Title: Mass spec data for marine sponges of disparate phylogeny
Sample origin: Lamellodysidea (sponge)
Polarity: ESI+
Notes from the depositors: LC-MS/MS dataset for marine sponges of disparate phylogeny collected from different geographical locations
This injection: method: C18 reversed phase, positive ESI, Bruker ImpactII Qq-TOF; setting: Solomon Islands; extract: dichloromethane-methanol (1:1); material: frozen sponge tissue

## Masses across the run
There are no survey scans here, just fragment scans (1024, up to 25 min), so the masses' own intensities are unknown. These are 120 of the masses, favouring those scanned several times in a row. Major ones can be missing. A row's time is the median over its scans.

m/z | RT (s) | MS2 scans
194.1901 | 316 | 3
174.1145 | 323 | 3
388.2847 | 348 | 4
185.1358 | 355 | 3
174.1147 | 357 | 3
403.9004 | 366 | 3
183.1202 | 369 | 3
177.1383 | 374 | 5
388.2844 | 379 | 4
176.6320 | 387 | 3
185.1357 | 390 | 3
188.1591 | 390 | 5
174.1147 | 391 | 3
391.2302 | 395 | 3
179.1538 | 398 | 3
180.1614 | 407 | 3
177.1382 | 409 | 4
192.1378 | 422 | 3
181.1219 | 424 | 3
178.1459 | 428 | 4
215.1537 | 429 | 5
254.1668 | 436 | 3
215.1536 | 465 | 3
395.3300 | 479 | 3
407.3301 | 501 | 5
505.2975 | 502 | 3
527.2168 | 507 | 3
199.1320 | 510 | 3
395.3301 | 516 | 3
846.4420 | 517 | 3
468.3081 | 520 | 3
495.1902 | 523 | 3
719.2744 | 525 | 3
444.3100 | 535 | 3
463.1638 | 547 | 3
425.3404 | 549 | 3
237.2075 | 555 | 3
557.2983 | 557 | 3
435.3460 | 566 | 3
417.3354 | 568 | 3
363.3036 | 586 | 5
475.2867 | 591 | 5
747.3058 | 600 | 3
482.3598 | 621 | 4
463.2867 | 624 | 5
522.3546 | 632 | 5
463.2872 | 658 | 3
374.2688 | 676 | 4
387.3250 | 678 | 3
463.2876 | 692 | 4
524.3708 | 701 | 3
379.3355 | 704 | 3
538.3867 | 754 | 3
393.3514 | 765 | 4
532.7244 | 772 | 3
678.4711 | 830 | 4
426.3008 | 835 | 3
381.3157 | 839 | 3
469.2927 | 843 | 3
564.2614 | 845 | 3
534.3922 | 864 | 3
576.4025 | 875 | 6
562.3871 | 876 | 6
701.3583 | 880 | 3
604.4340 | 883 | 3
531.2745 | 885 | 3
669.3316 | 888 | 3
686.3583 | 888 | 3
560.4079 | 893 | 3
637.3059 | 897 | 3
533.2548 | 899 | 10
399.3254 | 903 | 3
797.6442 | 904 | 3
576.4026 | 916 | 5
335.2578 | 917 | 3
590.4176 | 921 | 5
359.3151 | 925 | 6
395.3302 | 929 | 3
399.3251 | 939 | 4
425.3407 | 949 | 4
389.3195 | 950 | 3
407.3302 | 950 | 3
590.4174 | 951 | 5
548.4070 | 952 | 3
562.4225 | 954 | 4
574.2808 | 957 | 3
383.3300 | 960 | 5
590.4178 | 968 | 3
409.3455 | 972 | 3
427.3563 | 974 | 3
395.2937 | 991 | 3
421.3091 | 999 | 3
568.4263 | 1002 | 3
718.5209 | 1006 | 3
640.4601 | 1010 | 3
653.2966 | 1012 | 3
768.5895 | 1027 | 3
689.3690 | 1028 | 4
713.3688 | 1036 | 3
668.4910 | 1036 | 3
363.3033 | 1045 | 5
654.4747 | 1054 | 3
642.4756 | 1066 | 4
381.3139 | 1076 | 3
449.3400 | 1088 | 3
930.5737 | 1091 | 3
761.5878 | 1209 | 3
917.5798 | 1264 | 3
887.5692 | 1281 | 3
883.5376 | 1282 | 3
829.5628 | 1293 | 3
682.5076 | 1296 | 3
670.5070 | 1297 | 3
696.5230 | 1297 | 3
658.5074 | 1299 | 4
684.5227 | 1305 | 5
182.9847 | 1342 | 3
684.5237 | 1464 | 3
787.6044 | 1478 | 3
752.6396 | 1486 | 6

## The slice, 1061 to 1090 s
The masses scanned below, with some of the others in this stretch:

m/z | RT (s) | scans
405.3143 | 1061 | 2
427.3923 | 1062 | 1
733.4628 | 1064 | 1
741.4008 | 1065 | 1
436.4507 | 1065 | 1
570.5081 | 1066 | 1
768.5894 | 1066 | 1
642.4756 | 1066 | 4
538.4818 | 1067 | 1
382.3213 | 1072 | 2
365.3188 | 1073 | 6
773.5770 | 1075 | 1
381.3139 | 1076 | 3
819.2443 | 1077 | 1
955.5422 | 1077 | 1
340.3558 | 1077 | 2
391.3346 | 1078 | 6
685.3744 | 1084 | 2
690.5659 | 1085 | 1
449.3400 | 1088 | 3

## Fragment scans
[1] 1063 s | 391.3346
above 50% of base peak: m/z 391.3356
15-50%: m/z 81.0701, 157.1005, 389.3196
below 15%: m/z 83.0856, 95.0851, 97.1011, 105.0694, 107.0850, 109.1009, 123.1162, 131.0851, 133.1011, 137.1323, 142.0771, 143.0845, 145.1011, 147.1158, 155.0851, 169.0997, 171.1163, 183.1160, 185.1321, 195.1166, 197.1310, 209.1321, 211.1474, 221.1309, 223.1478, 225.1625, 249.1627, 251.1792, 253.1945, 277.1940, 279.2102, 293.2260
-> Ion formula probably C29H43+. A better scan would help confirm this.
Peak assignments: 391.3356 = C29H43+ precursor; 293.2260 = C22H29+ (loss of C7H14); 279.2102 = C21H27+ (loss of C8H16); 277.1940 = C21H25+ (loss of C8H18); 253.1945 = C19H25+ (loss of C10H18); 251.1792 = C19H23+ (loss of C10H20); 249.1627 = C19H21+ (loss of C10H22); 225.1625 = C17H21+ (loss of C12H22); 223.1478 = C17H19+ (loss of C12H24); 211.1474 = C16H19+ (loss of C13H24); 209.1321 = C16H17+ (loss of C13H26); 195.1166 = C15H15+ (loss of C14H28); 185.1321 = C14H17+; 183.1160 = C14H15+; 171.1163 = C13H15+; 157.1005 = C12H13+; 155.0851 = C12H11+; 147.1158 = C11H15+; 145.1011 = C11H13+; 143.0845 = C11H11+; 142.0771 = C11H10+•; 137.1323 = C10H17+; 133.1011 = C10H13+; 131.0851 = C10H11+; 123.1162 = C9H15+; 109.1009 = C8H13+; 107.0850 = C8H11+; 105.0694 = C8H9+; 97.1011 = C7H13+; 95.0851 = C7H11+; 83.0856 = C6H11+; 81.0701 = C6H9+

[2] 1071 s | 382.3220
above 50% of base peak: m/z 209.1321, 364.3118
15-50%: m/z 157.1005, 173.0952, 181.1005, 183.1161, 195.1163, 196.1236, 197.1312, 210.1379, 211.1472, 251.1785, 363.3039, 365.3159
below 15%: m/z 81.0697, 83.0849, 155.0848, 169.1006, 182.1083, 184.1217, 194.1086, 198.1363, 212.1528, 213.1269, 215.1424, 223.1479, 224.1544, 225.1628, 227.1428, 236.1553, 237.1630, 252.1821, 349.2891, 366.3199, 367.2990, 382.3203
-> Losses from the precursor: H2O to 364.3118. Small ions: 169.1006 C13H13+, 157.1005 C12H13+, 155.0848 C12H11+.

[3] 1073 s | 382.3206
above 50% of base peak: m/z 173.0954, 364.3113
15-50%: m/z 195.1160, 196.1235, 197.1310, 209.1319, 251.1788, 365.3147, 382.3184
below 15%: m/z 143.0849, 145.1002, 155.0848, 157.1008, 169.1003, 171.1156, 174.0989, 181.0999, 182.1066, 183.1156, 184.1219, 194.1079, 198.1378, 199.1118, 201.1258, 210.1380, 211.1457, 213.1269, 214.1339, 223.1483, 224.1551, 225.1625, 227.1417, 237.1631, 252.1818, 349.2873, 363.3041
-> Losses from the precursor: H2O to 364.3113. Small ions: 169.1003 C13H13+, 157.1008 C12H13+, 155.0848 C12H11+, 145.1002 C11H13+.

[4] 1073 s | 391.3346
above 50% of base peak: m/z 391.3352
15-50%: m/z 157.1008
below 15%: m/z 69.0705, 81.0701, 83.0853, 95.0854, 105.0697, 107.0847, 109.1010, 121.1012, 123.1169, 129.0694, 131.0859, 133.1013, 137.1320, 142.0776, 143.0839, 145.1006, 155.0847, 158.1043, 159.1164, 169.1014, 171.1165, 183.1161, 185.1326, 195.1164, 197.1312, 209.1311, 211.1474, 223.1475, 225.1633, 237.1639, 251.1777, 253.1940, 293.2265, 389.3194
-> Ion formula probably C29H43+. A better scan would help confirm this.
Peak assignments: 391.3352 = C29H43+ precursor; 293.2265 = C22H29+ (loss of C7H14); 253.1940 = C19H25+ (loss of C10H18); 237.1639 = C18H21+ (loss of C11H22); 225.1633 = C17H21+ (loss of C12H22); 223.1475 = C17H19+ (loss of C12H24); 211.1474 = C16H19+ (loss of C13H24); 209.1311 = C16H17+ (loss of C13H26); 197.1312 = C15H17+ (loss of C14H26); 195.1164 = C15H15+ (loss of C14H28); 185.1326 = C14H17+; 183.1161 = C14H15+; 171.1165 = C13H15+; 169.1014 = C13H13+; 159.1164 = C12H15+; 157.1008 = C12H13+; 155.0847 = C12H11+; 145.1006 = C11H13+; 142.0776 = C11H10+•; 137.1320 = C10H17+; 133.1013 = C10H13+; 131.0859 = C10H11+; 129.0694 = C10H9+; 123.1169 = C9H15+; 121.1012 = C9H13+; 109.1010 = C8H13+; 107.0847 = C8H11+; 105.0697 = C8H9+; 95.0854 = C7H11+; 83.0853 = C6H11+; 81.0701 = C6H9+; 69.0705 = C5H9+

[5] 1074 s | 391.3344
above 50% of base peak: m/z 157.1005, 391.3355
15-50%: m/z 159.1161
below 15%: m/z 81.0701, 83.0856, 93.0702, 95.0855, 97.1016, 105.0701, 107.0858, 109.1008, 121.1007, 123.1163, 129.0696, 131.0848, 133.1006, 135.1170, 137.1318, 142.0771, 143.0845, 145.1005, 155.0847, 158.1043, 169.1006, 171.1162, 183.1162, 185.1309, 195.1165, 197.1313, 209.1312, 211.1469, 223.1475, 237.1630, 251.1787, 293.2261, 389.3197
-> Ion formula probably C29H43+. A better scan would help confirm this.
Peak assignments: 391.3355 = C29H43+ precursor; 293.2261 = C22H29+ (loss of C7H14); 251.1787 = C19H23+ (loss of C10H20); 237.1630 = C18H21+ (loss of C11H22); 223.1475 = C17H19+ (loss of C12H24); 211.1469 = C16H19+ (loss of C13H24); 209.1312 = C16H17+ (loss of C13H26); 197.1313 = C15H17+ (loss of C14H26); 195.1165 = C15H15+ (loss of C14H28); 183.1162 = C14H15+; 171.1162 = C13H15+; 169.1006 = C13H13+; 159.1161 = C12H15+; 157.1005 = C12H13+; 155.0847 = C12H11+; 145.1005 = C11H13+; 143.0845 = C11H11+; 137.1318 = C10H17+; 135.1170 = C10H15+; 133.1006 = C10H13+; 131.0848 = C10H11+; 129.0696 = C10H9+; 123.1163 = C9H15+; 121.1007 = C9H13+; 109.1008 = C8H13+; 107.0858 = C8H11+; 105.0701 = C8H9+; 97.1016 = C7H13+; 95.0855 = C7H11+; 93.0702 = C7H9+; 83.0856 = C6H11+; 81.0701 = C6H9+

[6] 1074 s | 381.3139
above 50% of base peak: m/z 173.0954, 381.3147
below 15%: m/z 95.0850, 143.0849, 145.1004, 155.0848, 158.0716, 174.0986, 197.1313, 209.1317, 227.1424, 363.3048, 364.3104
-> Ion formula probably C27H41O+.
Peak assignments: 381.3147 = C27H41O+ precursor; 173.0954 = C12H13O+; 155.0848 = C12H11+; 145.1004 = C11H13+

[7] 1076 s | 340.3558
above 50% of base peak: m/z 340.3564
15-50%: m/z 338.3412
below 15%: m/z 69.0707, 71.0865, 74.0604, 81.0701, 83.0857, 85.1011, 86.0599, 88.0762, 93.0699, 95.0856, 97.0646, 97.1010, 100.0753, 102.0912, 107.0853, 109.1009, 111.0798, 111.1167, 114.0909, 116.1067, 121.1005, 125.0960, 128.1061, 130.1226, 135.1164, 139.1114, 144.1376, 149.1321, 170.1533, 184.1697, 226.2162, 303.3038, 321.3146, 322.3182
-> Likely formula C22H45NO ([M+H]+, ion C22H46NO+).

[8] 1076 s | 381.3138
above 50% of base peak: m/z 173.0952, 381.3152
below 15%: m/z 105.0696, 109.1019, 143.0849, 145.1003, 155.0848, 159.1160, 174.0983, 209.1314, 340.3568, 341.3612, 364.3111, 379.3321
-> Ion formula probably C27H41O+.
Peak assignments: 381.3152 = C27H41O+ precursor; 209.1314 = C16H17+ (loss of C11H24O); 173.0952 = C12H13O+; 159.1160 = C12H15+; 155.0848 = C12H11+; 145.1003 = C11H13+
Chance of each structure for C27H40O [M+H]+: CC(C)CCCC(C)C1CCC2C3=C(CCC21C)C1(C)CCC(=O)C=C1C=C3 (in silico), p=14%; other, p=86%

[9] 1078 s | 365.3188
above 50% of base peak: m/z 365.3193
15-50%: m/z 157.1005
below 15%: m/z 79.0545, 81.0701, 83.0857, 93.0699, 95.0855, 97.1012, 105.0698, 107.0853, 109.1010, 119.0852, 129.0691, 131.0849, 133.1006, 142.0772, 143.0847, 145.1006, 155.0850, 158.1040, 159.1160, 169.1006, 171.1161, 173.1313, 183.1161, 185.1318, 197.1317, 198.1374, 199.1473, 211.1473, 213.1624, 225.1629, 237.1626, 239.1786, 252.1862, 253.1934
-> Ion formula probably C27H41+. Class: Steroids and steroid derivatives.
Peak assignments: 365.3193 = C27H41+ precursor; 253.1934 = C19H25+ (loss of C8H16); 252.1862 = C19H24+•; 239.1786 = C18H23+ (loss of C9H18); 237.1626 = C18H21+ (loss of C9H20); 225.1629 = C17H21+ (loss of C10H20); 213.1624 = C16H21+ (loss of C11H20); 211.1473 = C16H19+ (loss of C11H22); 199.1473 = C15H19+ (loss of C12H22); 197.1317 = C15H17+ (loss of C12H24); 185.1318 = C14H17+ (loss of C13H24); 183.1161 = C14H15+ (loss of C13H26); 173.1313 = C13H17+ (loss of C14H24); 171.1161 = C13H15+ (loss of C14H26); 169.1006 = C13H13+ (loss of C14H28); 159.1160 = C12H15+; 157.1005 = C12H13+; 155.0850 = C12H11+; 145.1006 = C11H13+; 143.0847 = C11H11+; 142.0772 = C11H10+•; 133.1006 = C10H13+; 131.0849 = C10H11+; 129.0691 = C10H9+; 119.0852 = C9H11+; 109.1010 = C8H13+; 107.0853 = C8H11+; 105.0698 = C8H9+; 97.1012 = C7H13+; 95.0855 = C7H11+; 93.0699 = C7H9+; 83.0857 = C6H11+; 81.0701 = C6H9+; 79.0545 = C6H7+

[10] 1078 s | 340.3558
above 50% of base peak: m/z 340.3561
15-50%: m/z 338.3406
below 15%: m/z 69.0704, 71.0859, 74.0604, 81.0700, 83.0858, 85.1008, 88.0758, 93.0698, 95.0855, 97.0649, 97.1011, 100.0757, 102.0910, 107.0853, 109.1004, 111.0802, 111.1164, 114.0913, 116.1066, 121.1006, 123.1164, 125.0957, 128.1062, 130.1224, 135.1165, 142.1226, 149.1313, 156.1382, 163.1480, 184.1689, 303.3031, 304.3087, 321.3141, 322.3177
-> Likely formula C22H45NO ([M+H]+, ion C22H46NO+).

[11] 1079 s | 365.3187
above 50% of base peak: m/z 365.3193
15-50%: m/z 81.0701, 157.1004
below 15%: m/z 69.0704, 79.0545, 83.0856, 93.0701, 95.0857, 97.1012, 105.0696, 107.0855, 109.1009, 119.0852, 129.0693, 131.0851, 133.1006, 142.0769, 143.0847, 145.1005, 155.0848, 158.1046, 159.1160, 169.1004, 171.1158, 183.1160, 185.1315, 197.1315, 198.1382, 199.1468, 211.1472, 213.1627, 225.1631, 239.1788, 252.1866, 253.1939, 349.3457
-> Ion formula probably C27H41+. Class: Steroids and steroid derivatives.
Peak assignments: 365.3193 = C27H41+ precursor; 253.1939 = C19H25+ (loss of C8H16); 252.1866 = C19H24+•; 239.1788 = C18H23+ (loss of C9H18); 225.1631 = C17H21+ (loss of C10H20); 213.1627 = C16H21+ (loss of C11H20); 211.1472 = C16H19+ (loss of C11H22); 199.1468 = C15H19+ (loss of C12H22); 197.1315 = C15H17+ (loss of C12H24); 185.1315 = C14H17+ (loss of C13H24); 183.1160 = C14H15+ (loss of C13H26); 171.1158 = C13H15+ (loss of C14H26); 169.1004 = C13H13+ (loss of C14H28); 159.1160 = C12H15+; 157.1004 = C12H13+; 155.0848 = C12H11+; 145.1005 = C11H13+; 143.0847 = C11H11+; 142.0769 = C11H10+•; 133.1006 = C10H13+; 131.0851 = C10H11+; 129.0693 = C10H9+; 119.0852 = C9H11+; 109.1009 = C8H13+; 107.0855 = C8H11+; 105.0696 = C8H9+; 97.1012 = C7H13+; 95.0857 = C7H11+; 93.0701 = C7H9+; 83.0856 = C6H11+; 81.0701 = C6H9+; 79.0545 = C6H7+; 69.0704 = C5H9+

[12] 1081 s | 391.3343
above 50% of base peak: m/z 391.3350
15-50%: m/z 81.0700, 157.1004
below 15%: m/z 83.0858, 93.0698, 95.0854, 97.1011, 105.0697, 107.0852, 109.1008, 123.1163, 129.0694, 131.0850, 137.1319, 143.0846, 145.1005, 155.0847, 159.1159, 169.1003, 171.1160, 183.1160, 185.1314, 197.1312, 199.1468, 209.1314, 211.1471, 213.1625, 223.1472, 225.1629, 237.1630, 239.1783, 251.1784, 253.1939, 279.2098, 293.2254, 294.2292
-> Ion formula probably C29H43+. Class: Steroids and steroid derivatives.
Peak assignments: 391.3350 = C29H43+ precursor; 293.2254 = C22H29+ (loss of C7H14); 279.2098 = C21H27+ (loss of C8H16); 253.1939 = C19H25+ (loss of C10H18); 251.1784 = C19H23+ (loss of C10H20); 239.1783 = C18H23+ (loss of C11H20); 237.1630 = C18H21+ (loss of C11H22); 225.1629 = C17H21+ (loss of C12H22); 223.1472 = C17H19+ (loss of C12H24); 213.1625 = C16H21+ (loss of C13H22); 211.1471 = C16H19+ (loss of C13H24); 209.1314 = C16H17+ (loss of C13H26); 199.1468 = C15H19+ (loss of C14H24); 197.1312 = C15H17+ (loss of C14H26); 185.1314 = C14H17+; 183.1160 = C14H15+; 171.1160 = C13H15+; 169.1003 = C13H13+; 159.1159 = C12H15+; 157.1004 = C12H13+; 155.0847 = C12H11+; 145.1005 = C11H13+; 143.0846 = C11H11+; 137.1319 = C10H17+; 131.0850 = C10H11+; 129.0694 = C10H9+; 123.1163 = C9H15+; 109.1008 = C8H13+; 107.0852 = C8H11+; 105.0697 = C8H9+; 97.1011 = C7H13+; 95.0854 = C7H11+; 93.0698 = C7H9+; 83.0858 = C6H11+; 81.0700 = C6H9+

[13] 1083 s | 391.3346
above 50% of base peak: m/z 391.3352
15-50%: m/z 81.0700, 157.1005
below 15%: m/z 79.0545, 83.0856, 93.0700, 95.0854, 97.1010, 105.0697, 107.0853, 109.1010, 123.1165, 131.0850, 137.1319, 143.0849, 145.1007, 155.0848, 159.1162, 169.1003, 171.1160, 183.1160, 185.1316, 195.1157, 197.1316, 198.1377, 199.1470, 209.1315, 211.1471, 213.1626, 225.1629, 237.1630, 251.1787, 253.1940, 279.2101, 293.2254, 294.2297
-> Ion formula probably C29H43+. Class: Steroids and steroid derivatives.
Peak assignments: 391.3352 = C29H43+ precursor; 293.2254 = C22H29+ (loss of C7H14); 279.2101 = C21H27+ (loss of C8H16); 253.1940 = C19H25+ (loss of C10H18); 251.1787 = C19H23+ (loss of C10H20); 237.1630 = C18H21+ (loss of C11H22); 225.1629 = C17H21+ (loss of C12H22); 213.1626 = C16H21+ (loss of C13H22); 211.1471 = C16H19+ (loss of C13H24); 209.1315 = C16H17+ (loss of C13H26); 199.1470 = C15H19+ (loss of C14H24); 197.1316 = C15H17+ (loss of C14H26); 195.1157 = C15H15+ (loss of C14H28); 185.1316 = C14H17+; 183.1160 = C14H15+; 171.1160 = C13H15+; 169.1003 = C13H13+; 159.1162 = C12H15+; 157.1005 = C12H13+; 155.0848 = C12H11+; 145.1007 = C11H13+; 143.0849 = C11H11+; 137.1319 = C10H17+; 131.0850 = C10H11+; 123.1165 = C9H15+; 109.1010 = C8H13+; 107.0853 = C8H11+; 105.0697 = C8H9+; 97.1010 = C7H13+; 95.0854 = C7H11+; 93.0700 = C7H9+; 83.0856 = C6H11+; 81.0700 = C6H9+; 79.0545 = C6H7+

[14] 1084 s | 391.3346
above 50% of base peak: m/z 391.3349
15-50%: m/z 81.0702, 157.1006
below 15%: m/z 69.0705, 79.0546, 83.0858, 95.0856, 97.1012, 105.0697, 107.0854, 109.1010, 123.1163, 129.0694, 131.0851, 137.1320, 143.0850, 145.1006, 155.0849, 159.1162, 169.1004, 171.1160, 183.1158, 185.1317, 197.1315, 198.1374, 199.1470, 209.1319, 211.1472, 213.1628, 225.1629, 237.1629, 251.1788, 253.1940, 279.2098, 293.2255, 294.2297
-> Ion formula probably C29H43+. Class: Steroids and steroid derivatives.
Peak assignments: 391.3349 = C29H43+ precursor; 293.2255 = C22H29+ (loss of C7H14); 279.2098 = C21H27+ (loss of C8H16); 253.1940 = C19H25+ (loss of C10H18); 251.1788 = C19H23+ (loss of C10H20); 237.1629 = C18H21+ (loss of C11H22); 225.1629 = C17H21+ (loss of C12H22); 213.1628 = C16H21+ (loss of C13H22); 211.1472 = C16H19+ (loss of C13H24); 209.1319 = C16H17+ (loss of C13H26); 199.1470 = C15H19+ (loss of C14H24); 197.1315 = C15H17+ (loss of C14H26); 185.1317 = C14H17+; 183.1158 = C14H15+; 171.1160 = C13H15+; 169.1004 = C13H13+; 159.1162 = C12H15+; 157.1006 = C12H13+; 155.0849 = C12H11+; 145.1006 = C11H13+; 143.0850 = C11H11+; 137.1320 = C10H17+; 131.0851 = C10H11+; 129.0694 = C10H9+; 123.1163 = C9H15+; 109.1010 = C8H13+; 107.0854 = C8H11+; 105.0697 = C8H9+; 97.1012 = C7H13+; 95.0856 = C7H11+; 83.0858 = C6H11+; 81.0702 = C6H9+; 79.0546 = C6H7+; 69.0705 = C5H9+

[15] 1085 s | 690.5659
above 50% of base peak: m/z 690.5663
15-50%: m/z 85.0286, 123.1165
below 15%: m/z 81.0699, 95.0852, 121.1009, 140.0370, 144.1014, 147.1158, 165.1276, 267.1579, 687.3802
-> Ranked ion formulas (unconfirmed): C42H76NO6+ 0.84. Under C42H76NO6+: assigned product ions: 267.1579 C15H23O4+, 165.1276 C11H17O+, 147.1158 C11H15+, 123.1165 C9H15+, 121.1009 C9H13+, 95.0852 C7H11+, 85.0286 C4H5O2+, 81.0699 C6H9+.

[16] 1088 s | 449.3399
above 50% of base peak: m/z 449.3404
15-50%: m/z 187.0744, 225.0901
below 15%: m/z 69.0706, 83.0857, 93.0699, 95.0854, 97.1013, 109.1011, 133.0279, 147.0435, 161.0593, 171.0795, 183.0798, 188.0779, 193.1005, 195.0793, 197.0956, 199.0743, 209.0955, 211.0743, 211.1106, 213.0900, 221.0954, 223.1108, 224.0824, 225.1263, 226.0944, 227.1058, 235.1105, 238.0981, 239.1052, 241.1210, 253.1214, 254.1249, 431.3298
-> Ion formula probably C31H45O2+. Class: Prenol lipids.
Peak assignments: 449.3404 = C31H45O2+ precursor; 431.3298 = C31H43O+ (loss of H2O); 253.1214 = C17H17O2+ (loss of C14H28); 241.1210 = C16H17O2+; 239.1052 = C16H15O2+; 238.0981 = C16H14O2+•; 235.1105 = C17H15O+; 227.1058 = C15H15O2+; 225.1263 = C16H17O+; 225.0901 = C15H13O2+; 224.0824 = C15H12O2+•; 223.1108 = C16H15O+; 221.0954 = C16H13O+; 213.0900 = C14H13O2+; 211.1106 = C15H15O+; 211.0743 = C14H11O2+; 209.0955 = C15H13O+; 199.0743 = C13H11O2+; 197.0956 = C14H13O+; 195.0793 = C14H11O+; 193.1005 = C15H13+; 187.0744 = C12H11O2+; 183.0798 = C13H11O+; 171.0795 = C12H11O+; 161.0593 = C10H9O2+; 147.0435 = C9H7O2+; 133.0279 = C8H5O2+; 109.1011 = C8H13+; 97.1013 = C7H13+; 95.0854 = C7H11+; 93.0699 = C7H9+; 83.0857 = C6H11+; 69.0706 = C5H9+

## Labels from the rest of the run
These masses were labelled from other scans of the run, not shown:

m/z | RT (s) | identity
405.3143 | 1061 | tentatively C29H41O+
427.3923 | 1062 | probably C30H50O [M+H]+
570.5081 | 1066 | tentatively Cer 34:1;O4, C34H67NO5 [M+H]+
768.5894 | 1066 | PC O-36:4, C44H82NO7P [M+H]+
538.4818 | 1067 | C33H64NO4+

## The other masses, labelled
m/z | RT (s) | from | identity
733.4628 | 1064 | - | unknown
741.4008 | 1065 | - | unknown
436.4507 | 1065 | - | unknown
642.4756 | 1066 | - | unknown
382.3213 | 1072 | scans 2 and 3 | unknown
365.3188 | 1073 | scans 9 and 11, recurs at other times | tentatively C27H41+ (perhaps background, or a peak's tail)
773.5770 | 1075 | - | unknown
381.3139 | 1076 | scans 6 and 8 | tentatively C27H41O+
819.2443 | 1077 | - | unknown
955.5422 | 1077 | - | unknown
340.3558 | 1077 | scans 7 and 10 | probably C22H45NO [M+H]+
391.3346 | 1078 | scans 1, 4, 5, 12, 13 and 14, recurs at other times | tentatively C29H43+ (perhaps background, or a peak's tail)
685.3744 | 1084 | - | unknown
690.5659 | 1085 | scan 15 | unknown
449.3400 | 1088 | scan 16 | tentatively C31H45O2+